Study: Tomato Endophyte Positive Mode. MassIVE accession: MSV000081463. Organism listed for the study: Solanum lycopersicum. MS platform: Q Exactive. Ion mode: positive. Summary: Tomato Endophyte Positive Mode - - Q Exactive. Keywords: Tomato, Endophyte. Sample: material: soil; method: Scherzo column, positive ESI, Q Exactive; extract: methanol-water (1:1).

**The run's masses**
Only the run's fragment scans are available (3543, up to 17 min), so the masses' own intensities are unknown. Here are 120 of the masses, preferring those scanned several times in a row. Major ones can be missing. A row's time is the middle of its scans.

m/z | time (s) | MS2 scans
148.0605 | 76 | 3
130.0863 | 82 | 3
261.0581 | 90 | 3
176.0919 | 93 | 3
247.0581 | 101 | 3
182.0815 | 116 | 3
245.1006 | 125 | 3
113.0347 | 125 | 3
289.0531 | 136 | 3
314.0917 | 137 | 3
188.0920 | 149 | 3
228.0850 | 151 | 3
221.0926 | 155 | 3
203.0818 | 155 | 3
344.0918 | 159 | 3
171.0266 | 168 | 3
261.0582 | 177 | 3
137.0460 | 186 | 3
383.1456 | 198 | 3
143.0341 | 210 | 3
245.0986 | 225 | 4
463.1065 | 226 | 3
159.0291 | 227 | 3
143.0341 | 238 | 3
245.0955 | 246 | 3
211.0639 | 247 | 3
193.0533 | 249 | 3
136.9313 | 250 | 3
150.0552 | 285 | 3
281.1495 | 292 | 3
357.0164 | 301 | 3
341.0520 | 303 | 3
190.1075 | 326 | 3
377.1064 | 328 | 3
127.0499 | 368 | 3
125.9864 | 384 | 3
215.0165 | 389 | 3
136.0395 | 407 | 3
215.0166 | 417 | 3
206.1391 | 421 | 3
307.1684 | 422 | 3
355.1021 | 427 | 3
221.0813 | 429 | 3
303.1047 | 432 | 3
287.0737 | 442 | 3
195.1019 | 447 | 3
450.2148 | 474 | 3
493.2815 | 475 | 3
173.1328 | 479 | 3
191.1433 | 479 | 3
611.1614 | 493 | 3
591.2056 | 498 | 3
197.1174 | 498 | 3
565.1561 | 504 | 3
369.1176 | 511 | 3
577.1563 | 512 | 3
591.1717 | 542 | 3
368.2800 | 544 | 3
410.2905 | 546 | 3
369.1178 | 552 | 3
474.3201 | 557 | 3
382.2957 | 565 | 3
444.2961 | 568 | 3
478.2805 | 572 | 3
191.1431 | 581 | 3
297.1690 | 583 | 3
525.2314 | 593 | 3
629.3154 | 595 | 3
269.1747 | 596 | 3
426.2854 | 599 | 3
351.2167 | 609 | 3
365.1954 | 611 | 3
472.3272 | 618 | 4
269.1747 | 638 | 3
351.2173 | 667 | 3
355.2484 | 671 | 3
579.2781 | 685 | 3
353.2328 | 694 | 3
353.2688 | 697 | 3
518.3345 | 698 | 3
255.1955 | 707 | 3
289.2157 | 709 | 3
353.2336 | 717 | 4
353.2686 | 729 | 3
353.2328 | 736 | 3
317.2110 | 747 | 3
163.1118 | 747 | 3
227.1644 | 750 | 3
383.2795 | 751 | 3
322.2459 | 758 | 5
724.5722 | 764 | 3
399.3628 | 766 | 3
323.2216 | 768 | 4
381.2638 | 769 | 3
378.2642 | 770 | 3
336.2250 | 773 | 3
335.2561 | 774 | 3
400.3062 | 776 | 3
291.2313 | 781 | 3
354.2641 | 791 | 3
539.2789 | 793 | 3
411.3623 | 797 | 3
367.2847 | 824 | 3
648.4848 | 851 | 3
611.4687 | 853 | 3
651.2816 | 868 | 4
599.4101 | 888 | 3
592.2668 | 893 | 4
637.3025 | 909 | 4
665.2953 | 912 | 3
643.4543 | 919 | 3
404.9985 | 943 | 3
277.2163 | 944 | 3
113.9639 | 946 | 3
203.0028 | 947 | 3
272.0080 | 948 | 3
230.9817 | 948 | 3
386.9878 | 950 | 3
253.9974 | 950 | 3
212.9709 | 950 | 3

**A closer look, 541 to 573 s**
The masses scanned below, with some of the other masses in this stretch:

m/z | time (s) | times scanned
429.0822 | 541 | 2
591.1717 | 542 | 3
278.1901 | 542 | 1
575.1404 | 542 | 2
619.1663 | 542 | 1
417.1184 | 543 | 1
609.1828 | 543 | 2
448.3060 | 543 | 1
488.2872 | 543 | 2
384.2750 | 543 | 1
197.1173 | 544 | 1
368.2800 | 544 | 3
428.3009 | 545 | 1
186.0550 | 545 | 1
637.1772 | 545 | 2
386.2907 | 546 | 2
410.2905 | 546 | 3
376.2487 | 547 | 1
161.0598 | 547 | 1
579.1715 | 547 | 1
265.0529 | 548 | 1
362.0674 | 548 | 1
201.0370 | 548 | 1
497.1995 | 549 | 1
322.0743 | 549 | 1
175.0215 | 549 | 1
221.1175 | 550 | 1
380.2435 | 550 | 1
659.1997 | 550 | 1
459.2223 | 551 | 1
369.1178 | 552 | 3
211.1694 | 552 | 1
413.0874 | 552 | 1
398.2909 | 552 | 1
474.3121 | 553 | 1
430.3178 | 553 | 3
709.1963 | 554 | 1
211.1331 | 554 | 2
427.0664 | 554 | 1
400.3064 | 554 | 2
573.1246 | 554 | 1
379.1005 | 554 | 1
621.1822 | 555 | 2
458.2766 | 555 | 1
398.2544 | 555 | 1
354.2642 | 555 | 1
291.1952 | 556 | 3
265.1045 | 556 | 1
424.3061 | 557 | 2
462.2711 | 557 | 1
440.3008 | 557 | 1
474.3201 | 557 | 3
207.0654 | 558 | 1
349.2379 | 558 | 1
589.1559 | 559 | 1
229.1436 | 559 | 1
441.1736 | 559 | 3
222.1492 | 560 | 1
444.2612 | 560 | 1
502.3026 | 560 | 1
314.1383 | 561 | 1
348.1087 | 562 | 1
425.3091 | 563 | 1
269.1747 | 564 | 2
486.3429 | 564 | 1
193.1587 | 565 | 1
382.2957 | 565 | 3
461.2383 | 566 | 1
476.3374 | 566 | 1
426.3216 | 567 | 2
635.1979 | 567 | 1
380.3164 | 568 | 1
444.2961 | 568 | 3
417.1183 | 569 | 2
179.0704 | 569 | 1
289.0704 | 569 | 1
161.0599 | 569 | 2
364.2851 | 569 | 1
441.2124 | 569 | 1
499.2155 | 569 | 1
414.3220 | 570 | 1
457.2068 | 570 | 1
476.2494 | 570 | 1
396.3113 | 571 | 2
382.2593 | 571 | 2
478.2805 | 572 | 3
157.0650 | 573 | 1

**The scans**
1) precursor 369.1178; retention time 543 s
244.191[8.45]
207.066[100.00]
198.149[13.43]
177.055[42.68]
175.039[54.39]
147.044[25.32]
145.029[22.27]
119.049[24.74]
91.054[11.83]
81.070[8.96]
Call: Ion C17H21O9+, likely [M+H]+ of C17H20O9; structure open. (p = 0.72).
Peaks: 207.066: C11H11O4+; 177.055: C10H9O3+; 175.039: C10H7O3+; 147.044: C9H7O2+; 145.029: C9H5O2+; 119.049: C8H7O+; 91.054: C7H7+; 81.070: C6H9+
Structure candidates for C17H22O10 [M+H-H2O]+, most likely first: COc1cc(C=CC(=O)OCC(O)C(O)C(O)C(O)C=O)cc(OC)c1O: 0.07; Sinapoylhexoside, COc1cc(C=CC(=O)OC2OC(CO)C(O)C(O)C2O)cc(OC)c1O: 0.04; other: 0.89

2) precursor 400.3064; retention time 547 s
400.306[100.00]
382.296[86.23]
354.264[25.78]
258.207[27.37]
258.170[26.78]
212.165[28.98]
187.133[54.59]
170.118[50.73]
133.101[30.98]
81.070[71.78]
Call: Ion C22H42NO5+, likely [M+H]+ of C22H41NO5; structure open. (p = 0.77).
Peaks: 400.306: precursor; 382.296: C22H40NO4+; 354.264: C20H36NO4+; 258.207: C14H28NO3+; 258.170: C13H24NO4+; 212.165: C12H22NO2+; 187.133: C10H19O3+; 170.118: C9H16NO2+; 133.101: C10H13+; 81.070: C6H9+

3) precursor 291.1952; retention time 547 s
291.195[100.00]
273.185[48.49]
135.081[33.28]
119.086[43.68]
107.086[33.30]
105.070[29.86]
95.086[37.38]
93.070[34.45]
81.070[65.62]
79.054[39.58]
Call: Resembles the [M+H-2H2O]+ spectrum of FA 18:2;O3 (m/z 293.2111); the precursor differs by -H2. That gives C18H27O3+. The scaffold is a hypothesis.
Peaks: 291.195: precursor; 273.185: C18H25O2+; 135.081: C9H11O+; 119.086: C9H11+; 107.086: C8H11+; 105.070: C8H9+; 95.086: C7H11+; 93.070: C7H9+; 81.070: C6H9+; 79.054: C6H7+

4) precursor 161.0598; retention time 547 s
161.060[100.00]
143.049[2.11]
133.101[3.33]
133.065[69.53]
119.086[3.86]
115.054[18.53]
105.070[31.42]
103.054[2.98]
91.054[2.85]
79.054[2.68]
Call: The ion is C10H9O2+. (p = 1.00).
Peaks: 161.060: precursor; 133.065: C9H9O+; 115.054: C9H7+; 105.070: C8H9+; 103.054: C8H7+; 91.054: C7H7+

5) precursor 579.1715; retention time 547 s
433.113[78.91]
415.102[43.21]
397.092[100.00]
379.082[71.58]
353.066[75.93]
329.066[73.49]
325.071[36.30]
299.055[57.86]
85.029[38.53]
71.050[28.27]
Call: Tentatively CC1OC(OC2C(c3c(O)cc4oc(-c5ccc(O)c(O)c5)cc(=O)c4c3O)OC(C)C(O)C2O)C(O)C(O)C1O or a related isomer (C27H30O14, [M+H]+). (p = 0.51).
Peaks: 433.113: C21H21O10+; 415.102: C21H19O9+; 397.092: C21H17O8+; 353.066: C19H13O7+; 329.066: C17H13O7+; 325.071: C18H13O6+; 299.055: C16H11O6+; 85.029: C4H5O2+; 71.050: C4H7O+
Structure candidates for C27H30O14 [M+H]+, most likely first: CC1OC(OC2C(c3c(O)cc4oc(-c5ccc(O)c(O)c5)cc(=O)c4c3O)OC(C)C(O)C2O)C(O)C(O)C1O: 0.24; other: 0.76

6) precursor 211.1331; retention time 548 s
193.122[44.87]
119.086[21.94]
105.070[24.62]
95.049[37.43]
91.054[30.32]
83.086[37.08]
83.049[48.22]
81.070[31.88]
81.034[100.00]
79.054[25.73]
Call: Level 3: related to the [M+H-H2O]+ ion of Brassylic acid, O=C(O)CCCCCCCCCCCC(=O)O, with -CH4 (-16.0313 Da). That gives C12H19O3+. The link is tentative.
Peaks: 193.122: C12H17O2+; 119.086: C9H11+; 105.070: C8H9+; 95.049: C6H7O+; 91.054: C7H7+; 83.086: C6H11+; 83.049: C5H7O+; 81.070: C6H9+; 81.034: C5H5O+; 79.054: C6H7+

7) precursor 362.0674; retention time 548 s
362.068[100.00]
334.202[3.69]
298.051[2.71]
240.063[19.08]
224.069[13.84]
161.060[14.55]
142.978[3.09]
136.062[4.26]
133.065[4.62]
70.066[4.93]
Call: Ranked ion formulas (unconfirmed): C15H17NNaO6S+, score 0.23. Losses from the precursor: CH2O2 + H2O to 298.051. Small ions: 136.062 C5H6N5+, 70.066 C4H8N+. Often a marker: 136.062 (protonated adenine), 70.066 (proline immonium); isomers are possible.

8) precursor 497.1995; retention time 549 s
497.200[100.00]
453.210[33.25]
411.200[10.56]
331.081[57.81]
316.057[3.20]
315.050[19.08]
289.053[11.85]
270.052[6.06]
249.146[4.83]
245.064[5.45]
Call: Ion formula probably C22H34NaO11+.

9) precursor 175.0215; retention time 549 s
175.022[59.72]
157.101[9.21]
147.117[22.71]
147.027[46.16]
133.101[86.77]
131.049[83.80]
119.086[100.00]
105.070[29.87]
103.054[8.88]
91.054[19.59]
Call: Losses from the precursor: CO to 147.027. Small ions: 103.054 C8H7+.

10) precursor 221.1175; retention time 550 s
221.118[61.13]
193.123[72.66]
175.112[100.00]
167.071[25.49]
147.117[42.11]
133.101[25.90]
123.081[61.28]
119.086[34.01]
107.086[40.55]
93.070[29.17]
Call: Ion C13H17O3+, likely [M+H]+ of C13H16O3; structure open. (p = 0.76).
Peaks: 221.118: precursor; 193.123: C12H17O2+; 175.112: C12H15O+; 167.071: C9H11O3+; 147.117: C11H15+; 133.101: C10H13+; 123.081: C8H11O+; 119.086: C9H11+; 107.086: C8H11+; 93.070: C7H9+

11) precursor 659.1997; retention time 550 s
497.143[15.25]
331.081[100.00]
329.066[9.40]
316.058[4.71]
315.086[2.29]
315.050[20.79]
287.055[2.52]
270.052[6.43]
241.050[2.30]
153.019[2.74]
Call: Ranked ion formulas (unconfirmed): C32H35O15+, score 0.34.

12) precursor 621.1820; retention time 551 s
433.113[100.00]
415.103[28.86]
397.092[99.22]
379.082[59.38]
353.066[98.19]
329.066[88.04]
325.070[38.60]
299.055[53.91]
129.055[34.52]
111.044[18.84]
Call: Tentatively CC(=O)OC1C(OC2C(c3c(O)cc4oc(-c5ccc(O)cc5)cc(=O)c4c3O)OC(CO)C(O)C2O)OC(C)C(O)C1O or a related isomer (C29H32O15, [M+H]+). (p = 0.51).
Peaks: 433.113: C21H21O10+; 415.103: C21H19O9+; 397.092: C21H17O8+; 379.082: C21H15O7+; 353.066: C19H13O7+; 329.066: C17H13O7+; 325.070: C18H13O6+; 299.055: C16H11O6+; 129.055: C6H9O3+; 111.044: C6H7O2+

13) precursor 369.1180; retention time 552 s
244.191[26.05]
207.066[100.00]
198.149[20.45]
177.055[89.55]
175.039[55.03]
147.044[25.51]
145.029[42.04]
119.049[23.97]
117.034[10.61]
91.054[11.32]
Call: Likely 4-Feruloylquinic acid, COc1cc(C=CC(=O)OC2C(O)CC(O)(C(=O)O)CC2O)ccc1O or a close isomer (C17H20O9, [M+H]+). (p = 0.73).
Peaks: 207.066: C11H11O4+; 177.055: C10H9O3+; 175.039: C10H7O3+; 147.044: C9H7O2+; 145.029: C9H5O2+; 119.049: C8H7O+; 117.034: C8H5O+; 91.054: C7H7+
Structure candidates for C17H20O9 [M+H]+, most likely first: 4-Feruloylquinic acid, COc1cc(C=CC(=O)OC2C(O)CC(O)(C(=O)O)CC2O)ccc1O: 0.16; 3-O-Feruloylquinic acid, COc1cc(C=CC(=O)OC2CC(O)(C(=O)O)CC(O)C2O)ccc1O: 0.13; Methyl chlorogenate, COC(=O)C1(O)CC(O)C(O)C(OC(=O)C=Cc2ccc(O)c(O)c2)C1: 0.09; COc1cc(C=CC(=O)OC2CC(O)(OC=O)CC(O)C2O)ccc1O: 0.04; other: 0.58

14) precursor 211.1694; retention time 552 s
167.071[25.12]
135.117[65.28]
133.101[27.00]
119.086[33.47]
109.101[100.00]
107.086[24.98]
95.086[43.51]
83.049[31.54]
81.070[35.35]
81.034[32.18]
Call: The ion is C13H23O2+. (p = 1.00).
Peaks: 135.117: C10H15+; 133.101: C10H13+; 109.101: C8H13+; 107.086: C8H11+; 95.086: C7H11+; 83.049: C5H7O+; 81.070: C6H9+; 81.034: C5H5O+

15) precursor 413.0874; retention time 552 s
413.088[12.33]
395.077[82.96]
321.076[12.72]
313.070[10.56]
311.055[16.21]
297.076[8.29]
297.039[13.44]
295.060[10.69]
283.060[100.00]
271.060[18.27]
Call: The ion is C21H17O9+. Possibly formed in the source. (p = 1.00).
Peaks: 413.088: precursor; 395.077: C21H15O8+; 321.076: C19H13O5+; 313.070: C17H13O6+; 311.055: C17H11O6+; 297.076: C17H13O5+; 297.039: C16H9O6+; 295.060: C17H11O5+; 283.060: C16H11O5+; 271.060: C15H11O5+

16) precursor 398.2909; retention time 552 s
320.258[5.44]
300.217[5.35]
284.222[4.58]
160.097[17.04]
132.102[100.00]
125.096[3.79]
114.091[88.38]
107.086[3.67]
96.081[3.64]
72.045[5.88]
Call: Ion C22H40NO5+, likely [M+H]+ of C22H39NO5; structure open. (p = 0.74).
Peaks: 320.258: C20H34NO2+; 300.217: C16H30NO4+; 284.222: C16H30NO3+; 160.097: C7H14NO3+; 132.102: C6H14NO2+; 114.091: C6H12NO+; 72.045: C3H6NO+

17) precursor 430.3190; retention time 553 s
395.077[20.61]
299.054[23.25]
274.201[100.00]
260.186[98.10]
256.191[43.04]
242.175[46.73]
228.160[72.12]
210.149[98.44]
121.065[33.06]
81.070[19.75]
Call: Small ions: 121.065 C8H9O+, 81.070 C6H9+.

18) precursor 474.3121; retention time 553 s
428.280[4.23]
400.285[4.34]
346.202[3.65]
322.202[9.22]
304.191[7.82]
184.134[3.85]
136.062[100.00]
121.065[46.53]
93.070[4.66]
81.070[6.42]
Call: Small ions: 136.062 C5H6N5+, 121.065 C8H9O+, 81.070 C6H9+. Often a marker: 136.062 (protonated adenine); isomers are possible.

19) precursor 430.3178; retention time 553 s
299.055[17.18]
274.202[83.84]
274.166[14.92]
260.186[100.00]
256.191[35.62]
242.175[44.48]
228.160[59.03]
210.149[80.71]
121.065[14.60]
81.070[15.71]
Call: Ranked ion formulas (unconfirmed): C23H44NO6+, score 0.82. Top candidate: [M+H]+ of C23H43NO6. If C23H44NO6+: assigned product ions: 274.202 C14H28NO4+, 274.166 C13H24NO5+, 260.186 C13H26NO4+, 256.191 C14H26NO3+, 242.175 C13H24NO3+, 228.160 C12H22NO3+, 210.149 C12H20NO2+, 121.065 C8H9O+, 81.070 C6H9+.

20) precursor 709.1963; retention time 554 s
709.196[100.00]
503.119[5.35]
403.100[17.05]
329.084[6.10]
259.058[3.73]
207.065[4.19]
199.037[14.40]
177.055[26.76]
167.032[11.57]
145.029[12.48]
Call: Tentatively COc1cc(C=CC(=O)OC2C(O)C(CO)OC2(COC(C)=O)OC2OC(COC(C)=O)C(O)C(OC(C)=O)C2OC(C)=O)ccc1O or a related isomer (C30H38O18, [M+Na]+). (p = 0.50).
Peaks: 709.196: precursor; 503.119: C24H23O12+; 403.100: C18H20NaO9+; 329.084: C12H18NaO9+; 259.058: C12H12NaO5+; 207.065: C11H11O4+; 199.037: C10H8NaO3+; 177.055: C10H9O3+; 167.032: C6H8NaO4+; 145.029: C9H5O2+

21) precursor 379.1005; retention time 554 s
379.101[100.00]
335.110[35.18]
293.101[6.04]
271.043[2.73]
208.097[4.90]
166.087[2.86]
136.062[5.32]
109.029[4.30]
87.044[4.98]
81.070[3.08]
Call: Ion C16H20NaO9+, likely [M+Na]+ of C16H20O9; structure open. This scan alone may not settle the call. (p = 0.76).
Peaks: 379.101: precursor; 335.110: C15H20NaO7+; 293.101: C13H18NaO6+; 271.043: C9H12NaO8+; 109.029: C6H5O2+; 87.044: C4H7O2+; 81.070: C6H9+
Structure candidates for C16H20O9 [M+Na]+, most likely first: O=C(O)CC(=O)OCC1OC(OCc2ccccc2)C(O)C(O)C1O: 0.35; other: 0.65

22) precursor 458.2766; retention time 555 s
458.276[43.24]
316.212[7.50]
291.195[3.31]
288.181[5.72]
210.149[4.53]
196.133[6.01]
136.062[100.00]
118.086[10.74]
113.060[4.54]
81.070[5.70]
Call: Ranked ion formulas (unconfirmed): C24H36N5O4+, score 0.12. Small ions: 136.062 C5H6N5+, 118.086 C5H12NO2+, 81.070 C6H9+. Often a marker: 136.062 (protonated adenine); isomers are possible.

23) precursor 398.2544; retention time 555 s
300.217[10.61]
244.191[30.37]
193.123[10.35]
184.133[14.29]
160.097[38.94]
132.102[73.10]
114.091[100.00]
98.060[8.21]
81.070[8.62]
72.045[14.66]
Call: Ion C21H36NO6+, likely [M+H]+ of C21H35NO6; structure open. (p = 0.74).
Peaks: 300.217: C16H30NO4+; 244.191: C13H26NO3+; 193.123: C12H17O2+; 184.133: C10H18NO2+; 160.097: C7H14NO3+; 132.102: C6H14NO2+; 114.091: C6H12NO+; 98.060: C5H8NO+; 81.070: C6H9+; 72.045: C3H6NO+
Structure candidates for C21H35NO6 [M+H]+, most likely first: CC1CCC2C(C)C(OCCN3CCOCC3)OC3OC4(C)CCC1C32OO4: 0.10; other: 0.90

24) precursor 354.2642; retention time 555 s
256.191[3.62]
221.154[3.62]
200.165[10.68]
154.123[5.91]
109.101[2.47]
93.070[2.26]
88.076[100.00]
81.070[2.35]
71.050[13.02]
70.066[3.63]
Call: The ion is C20H36NO4+. (p = 0.99).
Peaks: 200.165: C11H22NO2+; 154.123: C9H16NO+; 88.076: C4H10NO+; 71.050: C4H7O+

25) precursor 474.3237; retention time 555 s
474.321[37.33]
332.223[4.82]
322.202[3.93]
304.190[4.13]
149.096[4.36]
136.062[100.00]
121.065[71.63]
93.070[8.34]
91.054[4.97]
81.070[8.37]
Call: Ranked ion formulas (unconfirmed): C29H40N5O+, score 0.10. Small ions: 136.062 C5H6N5+, 121.065 C8H9O+, 93.070 C7H9+, 81.070 C6H9+. Often a marker: 136.062 (protonated adenine); isomers are possible.

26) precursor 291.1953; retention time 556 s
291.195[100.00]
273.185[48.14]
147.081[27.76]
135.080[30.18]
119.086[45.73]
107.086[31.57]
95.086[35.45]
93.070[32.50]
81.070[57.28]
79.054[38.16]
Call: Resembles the [M+H-2H2O]+ spectrum of FA 18:2;O3 (m/z 293.2111); the precursor differs by -H2. Ion formula C18H27O3+. The formula is firmer than the structure.
Peaks: 291.195: precursor; 273.185: C18H25O2+; 147.081: C10H11O+; 135.080: C9H11O+; 119.086: C9H11+; 107.086: C8H11+; 95.086: C7H11+; 93.070: C7H9+; 81.070: C6H9+; 79.054: C6H7+

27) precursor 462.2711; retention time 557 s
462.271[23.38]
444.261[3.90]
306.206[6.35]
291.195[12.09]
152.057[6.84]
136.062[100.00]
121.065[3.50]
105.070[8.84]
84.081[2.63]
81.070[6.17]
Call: Ion formula probably C23H36N5O5+. (p = 0.70).
Peaks: 462.271: precursor; 306.206: C18H28NO3+; 291.195: C18H27O3+; 152.057: C5H6N5O+; 136.062: C5H6N5+; 105.070: C8H9+; 81.070: C6H9+

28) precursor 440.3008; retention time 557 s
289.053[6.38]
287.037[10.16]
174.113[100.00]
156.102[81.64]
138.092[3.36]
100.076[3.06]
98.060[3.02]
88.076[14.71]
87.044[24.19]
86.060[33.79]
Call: Ion formula probably C24H42NO6+. (p = 0.81).
Peaks: 174.113: C8H16NO3+; 156.102: C8H14NO2+; 88.076: C4H10NO+; 87.044: C4H7O2+; 86.060: C4H8NO+

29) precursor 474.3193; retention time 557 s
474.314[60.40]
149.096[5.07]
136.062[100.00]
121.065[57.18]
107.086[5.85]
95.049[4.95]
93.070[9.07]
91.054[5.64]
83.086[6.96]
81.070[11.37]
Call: Small ions: 149.096 C10H13O+, 121.065 C8H9O+, 107.086 C8H11+, 93.070 C7H9+, 91.054 C7H7+, 83.086 C6H11+, 81.070 C6H9+.

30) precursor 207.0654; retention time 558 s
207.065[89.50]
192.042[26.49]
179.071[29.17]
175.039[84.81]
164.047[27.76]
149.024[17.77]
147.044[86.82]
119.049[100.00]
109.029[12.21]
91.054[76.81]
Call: The ion is C11H11O4+. Possibly formed in the source. (p = 1.00).
Peaks: 207.065: precursor; 192.042: C10H8O4+•; 179.071: C10H11O3+; 175.039: C10H7O3+; 164.047: C9H8O3+•; 149.024: C8H5O3+; 147.044: C9H7O2+; 119.049: C8H7O+; 109.029: C6H5O2+; 91.054: C7H7+

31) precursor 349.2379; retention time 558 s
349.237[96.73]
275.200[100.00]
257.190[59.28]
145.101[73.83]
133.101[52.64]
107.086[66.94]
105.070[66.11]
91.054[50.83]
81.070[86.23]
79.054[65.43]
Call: The ion is C21H33O4+. (p = 1.00).
Peaks: 349.237: precursor; 275.200: C18H27O2+; 257.190: C18H25O+; 145.101: C11H13+; 133.101: C10H13+; 107.086: C8H11+; 105.070: C8H9+; 91.054: C7H7+; 81.070: C6H9+; 79.054: C6H7+

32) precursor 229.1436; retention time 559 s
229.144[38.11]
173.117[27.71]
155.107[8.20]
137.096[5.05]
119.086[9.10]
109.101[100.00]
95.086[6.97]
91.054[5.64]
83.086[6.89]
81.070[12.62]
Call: Ion C12H21O4+, likely [M+H]+ of C12H20O4; structure open. (p = 0.92).
Peaks: 229.144: precursor; 173.117: C9H17O3+; 155.107: C9H15O2+; 137.096: C9H13O+; 119.086: C9H11+; 109.101: C8H13+; 95.086: C7H11+; 91.054: C7H7+; 83.086: C6H11+; 81.070: C6H9+

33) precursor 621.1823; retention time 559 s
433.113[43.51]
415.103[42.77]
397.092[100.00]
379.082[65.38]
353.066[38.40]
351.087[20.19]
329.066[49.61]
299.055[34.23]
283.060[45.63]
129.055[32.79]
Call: Tentatively CC(=O)OC1C(OC2C(c3c(O)cc4oc(-c5ccc(O)cc5)cc(=O)c4c3O)OC(CO)C(O)C2O)OC(C)C(O)C1O or a related isomer (C29H32O15, [M+H]+). (p = 0.50).
Peaks: 433.113: C21H21O10+; 415.103: C21H19O9+; 397.092: C21H17O8+; 379.082: C21H15O7+; 353.066: C19H13O7+; 351.087: C20H15O6+; 329.066: C17H13O7+; 299.055: C16H11O6+; 283.060: C16H11O5+; 129.055: C6H9O3+

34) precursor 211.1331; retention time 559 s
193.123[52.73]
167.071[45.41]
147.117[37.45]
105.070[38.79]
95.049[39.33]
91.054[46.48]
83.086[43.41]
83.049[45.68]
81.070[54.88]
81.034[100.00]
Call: Ion C12H19O3+, likely [M+H]+ of C12H18O3; structure open. (p = 0.86).
Peaks: 193.123: C12H17O2+; 167.071: C9H11O3+; 147.117: C11H15+; 105.070: C8H9+; 95.049: C6H7O+; 91.054: C7H7+; 83.086: C6H11+; 83.049: C5H7O+; 81.070: C6H9+; 81.034: C5H5O+

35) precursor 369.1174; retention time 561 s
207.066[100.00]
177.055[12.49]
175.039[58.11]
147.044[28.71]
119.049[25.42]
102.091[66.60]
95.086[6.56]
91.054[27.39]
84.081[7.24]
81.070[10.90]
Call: Tentatively Sinapoylhexoside, COc1cc(C=CC(=O)OC2OC(CO)C(O)C(O)C2O)cc(OC)c1O or a related isomer (C17H22O10, [M+H-H2O]+). (p = 0.55).
Peaks: 207.066: C11H11O4+; 177.055: C10H9O3+; 175.039: C10H7O3+; 147.044: C9H7O2+; 119.049: C8H7O+; 95.086: C7H11+; 91.054: C7H7+; 81.070: C6H9+
Structure candidates for C17H22O10 [M+H-H2O]+, most likely first: Sinapoylhexoside, COc1cc(C=CC(=O)OC2OC(CO)C(O)C(O)C2O)cc(OC)c1O: 0.07; COc1cc(C=CC(=O)OCC(O)C(O)C(O)C(O)C=O)cc(OC)c1O: 0.05; other: 0.88

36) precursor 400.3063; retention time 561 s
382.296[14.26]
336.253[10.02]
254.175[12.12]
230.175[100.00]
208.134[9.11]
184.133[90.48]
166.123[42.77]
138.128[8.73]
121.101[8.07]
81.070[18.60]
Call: Ion C22H42NO5+, likely [M+H]+ of C22H41NO5; structure open. (p = 0.75).
Peaks: 382.296: C22H40NO4+; 336.253: C20H34NO3+; 254.175: C14H24NO3+; 230.175: C12H24NO3+; 208.134: C12H18NO2+; 184.133: C10H18NO2+; 166.123: C10H16NO+; 138.128: C9H16N+; 121.101: C9H13+; 81.070: C6H9+

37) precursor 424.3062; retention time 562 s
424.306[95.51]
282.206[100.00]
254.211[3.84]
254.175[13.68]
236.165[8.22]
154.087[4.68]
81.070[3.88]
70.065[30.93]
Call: Ion formula probably C24H42NO5+. (p = 0.78).
Peaks: 424.306: precursor; 282.206: C16H28NO3+; 254.175: C14H24NO3+; 236.165: C14H22NO2+; 154.087: C8H12NO2+; 70.065: C4H8N+

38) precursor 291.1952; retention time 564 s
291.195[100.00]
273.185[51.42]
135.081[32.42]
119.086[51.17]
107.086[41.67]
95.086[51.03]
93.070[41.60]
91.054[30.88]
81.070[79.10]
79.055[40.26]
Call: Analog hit: FA 18:2;O3 | [M+H-2H2O]+ | delta -2.0157 | -H2. Ion formula C18H27O3+. The formula is firmer than the structure.
Peaks: 291.195: precursor; 273.185: C18H25O2+; 135.081: C9H11O+; 119.086: C9H11+; 107.086: C8H11+; 95.086: C7H11+; 93.070: C7H9+; 91.054: C7H7+; 81.070: C6H9+; 79.055: C6H7+

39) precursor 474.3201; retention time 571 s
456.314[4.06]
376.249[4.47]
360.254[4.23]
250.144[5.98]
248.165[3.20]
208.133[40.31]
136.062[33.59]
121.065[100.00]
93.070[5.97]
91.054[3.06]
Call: Small ions: 136.062 C5H6N5+, 121.065 C8H9O+, 93.070 C7H9+. Often a marker: 136.062 (protonated adenine); isomers are possible.

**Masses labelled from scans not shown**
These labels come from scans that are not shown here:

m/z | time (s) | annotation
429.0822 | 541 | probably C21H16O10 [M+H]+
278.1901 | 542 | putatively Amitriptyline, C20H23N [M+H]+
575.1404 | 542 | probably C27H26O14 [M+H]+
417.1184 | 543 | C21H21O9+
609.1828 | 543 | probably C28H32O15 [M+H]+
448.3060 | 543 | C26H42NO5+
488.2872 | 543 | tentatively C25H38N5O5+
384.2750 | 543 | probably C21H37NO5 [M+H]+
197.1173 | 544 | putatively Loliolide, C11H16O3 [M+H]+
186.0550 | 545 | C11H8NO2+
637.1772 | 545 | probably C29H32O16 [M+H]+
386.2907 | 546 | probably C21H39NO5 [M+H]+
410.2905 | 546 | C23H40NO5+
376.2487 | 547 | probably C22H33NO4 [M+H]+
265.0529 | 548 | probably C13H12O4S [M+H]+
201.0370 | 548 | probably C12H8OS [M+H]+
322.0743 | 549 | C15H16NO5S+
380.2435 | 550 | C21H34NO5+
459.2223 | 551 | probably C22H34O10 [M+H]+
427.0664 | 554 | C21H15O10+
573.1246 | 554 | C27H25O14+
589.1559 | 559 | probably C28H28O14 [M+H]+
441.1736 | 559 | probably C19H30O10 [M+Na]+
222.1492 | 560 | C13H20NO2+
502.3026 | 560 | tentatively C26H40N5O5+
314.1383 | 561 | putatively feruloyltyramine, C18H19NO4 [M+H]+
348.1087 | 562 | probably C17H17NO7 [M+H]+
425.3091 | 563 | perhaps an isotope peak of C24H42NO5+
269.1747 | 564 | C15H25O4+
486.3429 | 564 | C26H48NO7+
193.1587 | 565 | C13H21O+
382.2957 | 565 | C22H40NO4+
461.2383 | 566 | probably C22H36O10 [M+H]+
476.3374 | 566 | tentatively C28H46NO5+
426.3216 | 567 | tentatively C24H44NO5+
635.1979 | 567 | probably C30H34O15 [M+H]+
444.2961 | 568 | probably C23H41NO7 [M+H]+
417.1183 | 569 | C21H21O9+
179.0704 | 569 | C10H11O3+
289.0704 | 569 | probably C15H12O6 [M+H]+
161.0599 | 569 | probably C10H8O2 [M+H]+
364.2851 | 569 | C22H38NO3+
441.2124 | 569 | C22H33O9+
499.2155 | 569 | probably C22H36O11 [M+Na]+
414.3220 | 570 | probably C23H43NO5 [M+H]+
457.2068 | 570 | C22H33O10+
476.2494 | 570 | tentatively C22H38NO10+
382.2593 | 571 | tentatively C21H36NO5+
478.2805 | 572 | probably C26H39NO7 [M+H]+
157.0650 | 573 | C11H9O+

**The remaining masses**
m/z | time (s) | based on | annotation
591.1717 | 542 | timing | probably [M+H-H2O]+ of the molecule that gives 609.1828 (C28H32O15)
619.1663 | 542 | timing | probably [M+H-H2O]+ of the molecule that gives 637.1772 (C29H32O16)
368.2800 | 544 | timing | probably [M+H-H2O]+ of the molecule that gives 386.2907 (C21H39NO5)
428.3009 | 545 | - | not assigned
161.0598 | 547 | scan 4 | C10H9O2+
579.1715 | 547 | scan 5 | tentatively CC1OC(OC2C(c3c(O)cc4oc(-c5ccc(O)c(O)c5)cc(=O)c4c3O)OC(C)C(O)C2O)C(O)C(O)C1O or an isomer, C27H30O14 [M+H]+
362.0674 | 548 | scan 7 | not assigned
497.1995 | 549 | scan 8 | tentatively C22H34NaO11+
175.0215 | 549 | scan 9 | not assigned
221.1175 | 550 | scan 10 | probably C13H16O3 [M+H]+
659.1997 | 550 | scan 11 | not assigned
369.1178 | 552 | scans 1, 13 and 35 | likely 4-Feruloylquinic acid or an isomer, C17H20O9 [M+H]+
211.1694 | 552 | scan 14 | C13H23O2+
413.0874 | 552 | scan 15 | C21H17O9+
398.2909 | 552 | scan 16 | probably C22H39NO5 [M+H]+
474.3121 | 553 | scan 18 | not assigned
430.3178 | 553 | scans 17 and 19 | not assigned
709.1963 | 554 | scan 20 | tentatively COc1cc(C=CC(=O)OC2C(O)C(CO)OC2(COC(C)=O)OC2OC(COC(C)=O)C(O)C(OC(C)=O)C2OC(C)=O)ccc1O or an isomer, C30H38O18 [M+Na]+
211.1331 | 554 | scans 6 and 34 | probably C12H18O3 [M+H]+
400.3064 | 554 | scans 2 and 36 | probably C22H41NO5 [M+H]+
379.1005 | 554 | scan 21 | probably C16H20O9 [M+Na]+
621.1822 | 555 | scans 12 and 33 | tentatively CC(=O)OC1C(OC2C(c3c(O)cc4oc(-c5ccc(O)cc5)cc(=O)c4c3O)OC(CO)C(O)C2O)OC(C)C(O)C1O or an isomer, C29H32O15 [M+H]+
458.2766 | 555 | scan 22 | not assigned
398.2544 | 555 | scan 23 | probably C21H35NO6 [M+H]+
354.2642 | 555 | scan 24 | C20H36NO4+
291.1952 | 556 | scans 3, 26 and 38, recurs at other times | C18H27O3+ (perhaps background, or a peak's tail)
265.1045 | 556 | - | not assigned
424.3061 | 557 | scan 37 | tentatively C24H42NO5+
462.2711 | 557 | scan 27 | tentatively C23H36N5O5+
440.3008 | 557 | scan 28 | tentatively C24H42NO6+
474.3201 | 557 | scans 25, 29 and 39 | not assigned
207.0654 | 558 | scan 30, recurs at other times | C11H11O4+ (perhaps background, or a peak's tail)
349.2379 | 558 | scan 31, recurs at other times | C21H33O4+ (perhaps background, or a peak's tail)
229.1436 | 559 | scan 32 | probably C12H20O4 [M+H]+
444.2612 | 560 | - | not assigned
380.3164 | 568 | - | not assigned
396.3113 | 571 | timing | probably [M+H-H2O]+ of the molecule that gives 414.3220 (C23H43NO5)

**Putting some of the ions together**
- At 543 s, 2 masses probably come from one molecule, C28H32O15: 609.1828 [M+H]+ and 591.1717 [M+H-H2O]+.
- At 545 s, 2 masses probably come from one molecule, C29H32O16: 637.1772 [M+H]+ and 619.1663 [M+H-H2O]+.
- At 546 s, 2 masses probably come from one molecule, C21H39NO5: 386.2907 [M+H]+ and 368.2800 [M+H-H2O]+.
- At 570 s, 2 masses probably come from one molecule, C23H43NO5: 414.3220 [M+H]+ and 396.3113 [M+H-H2O]+.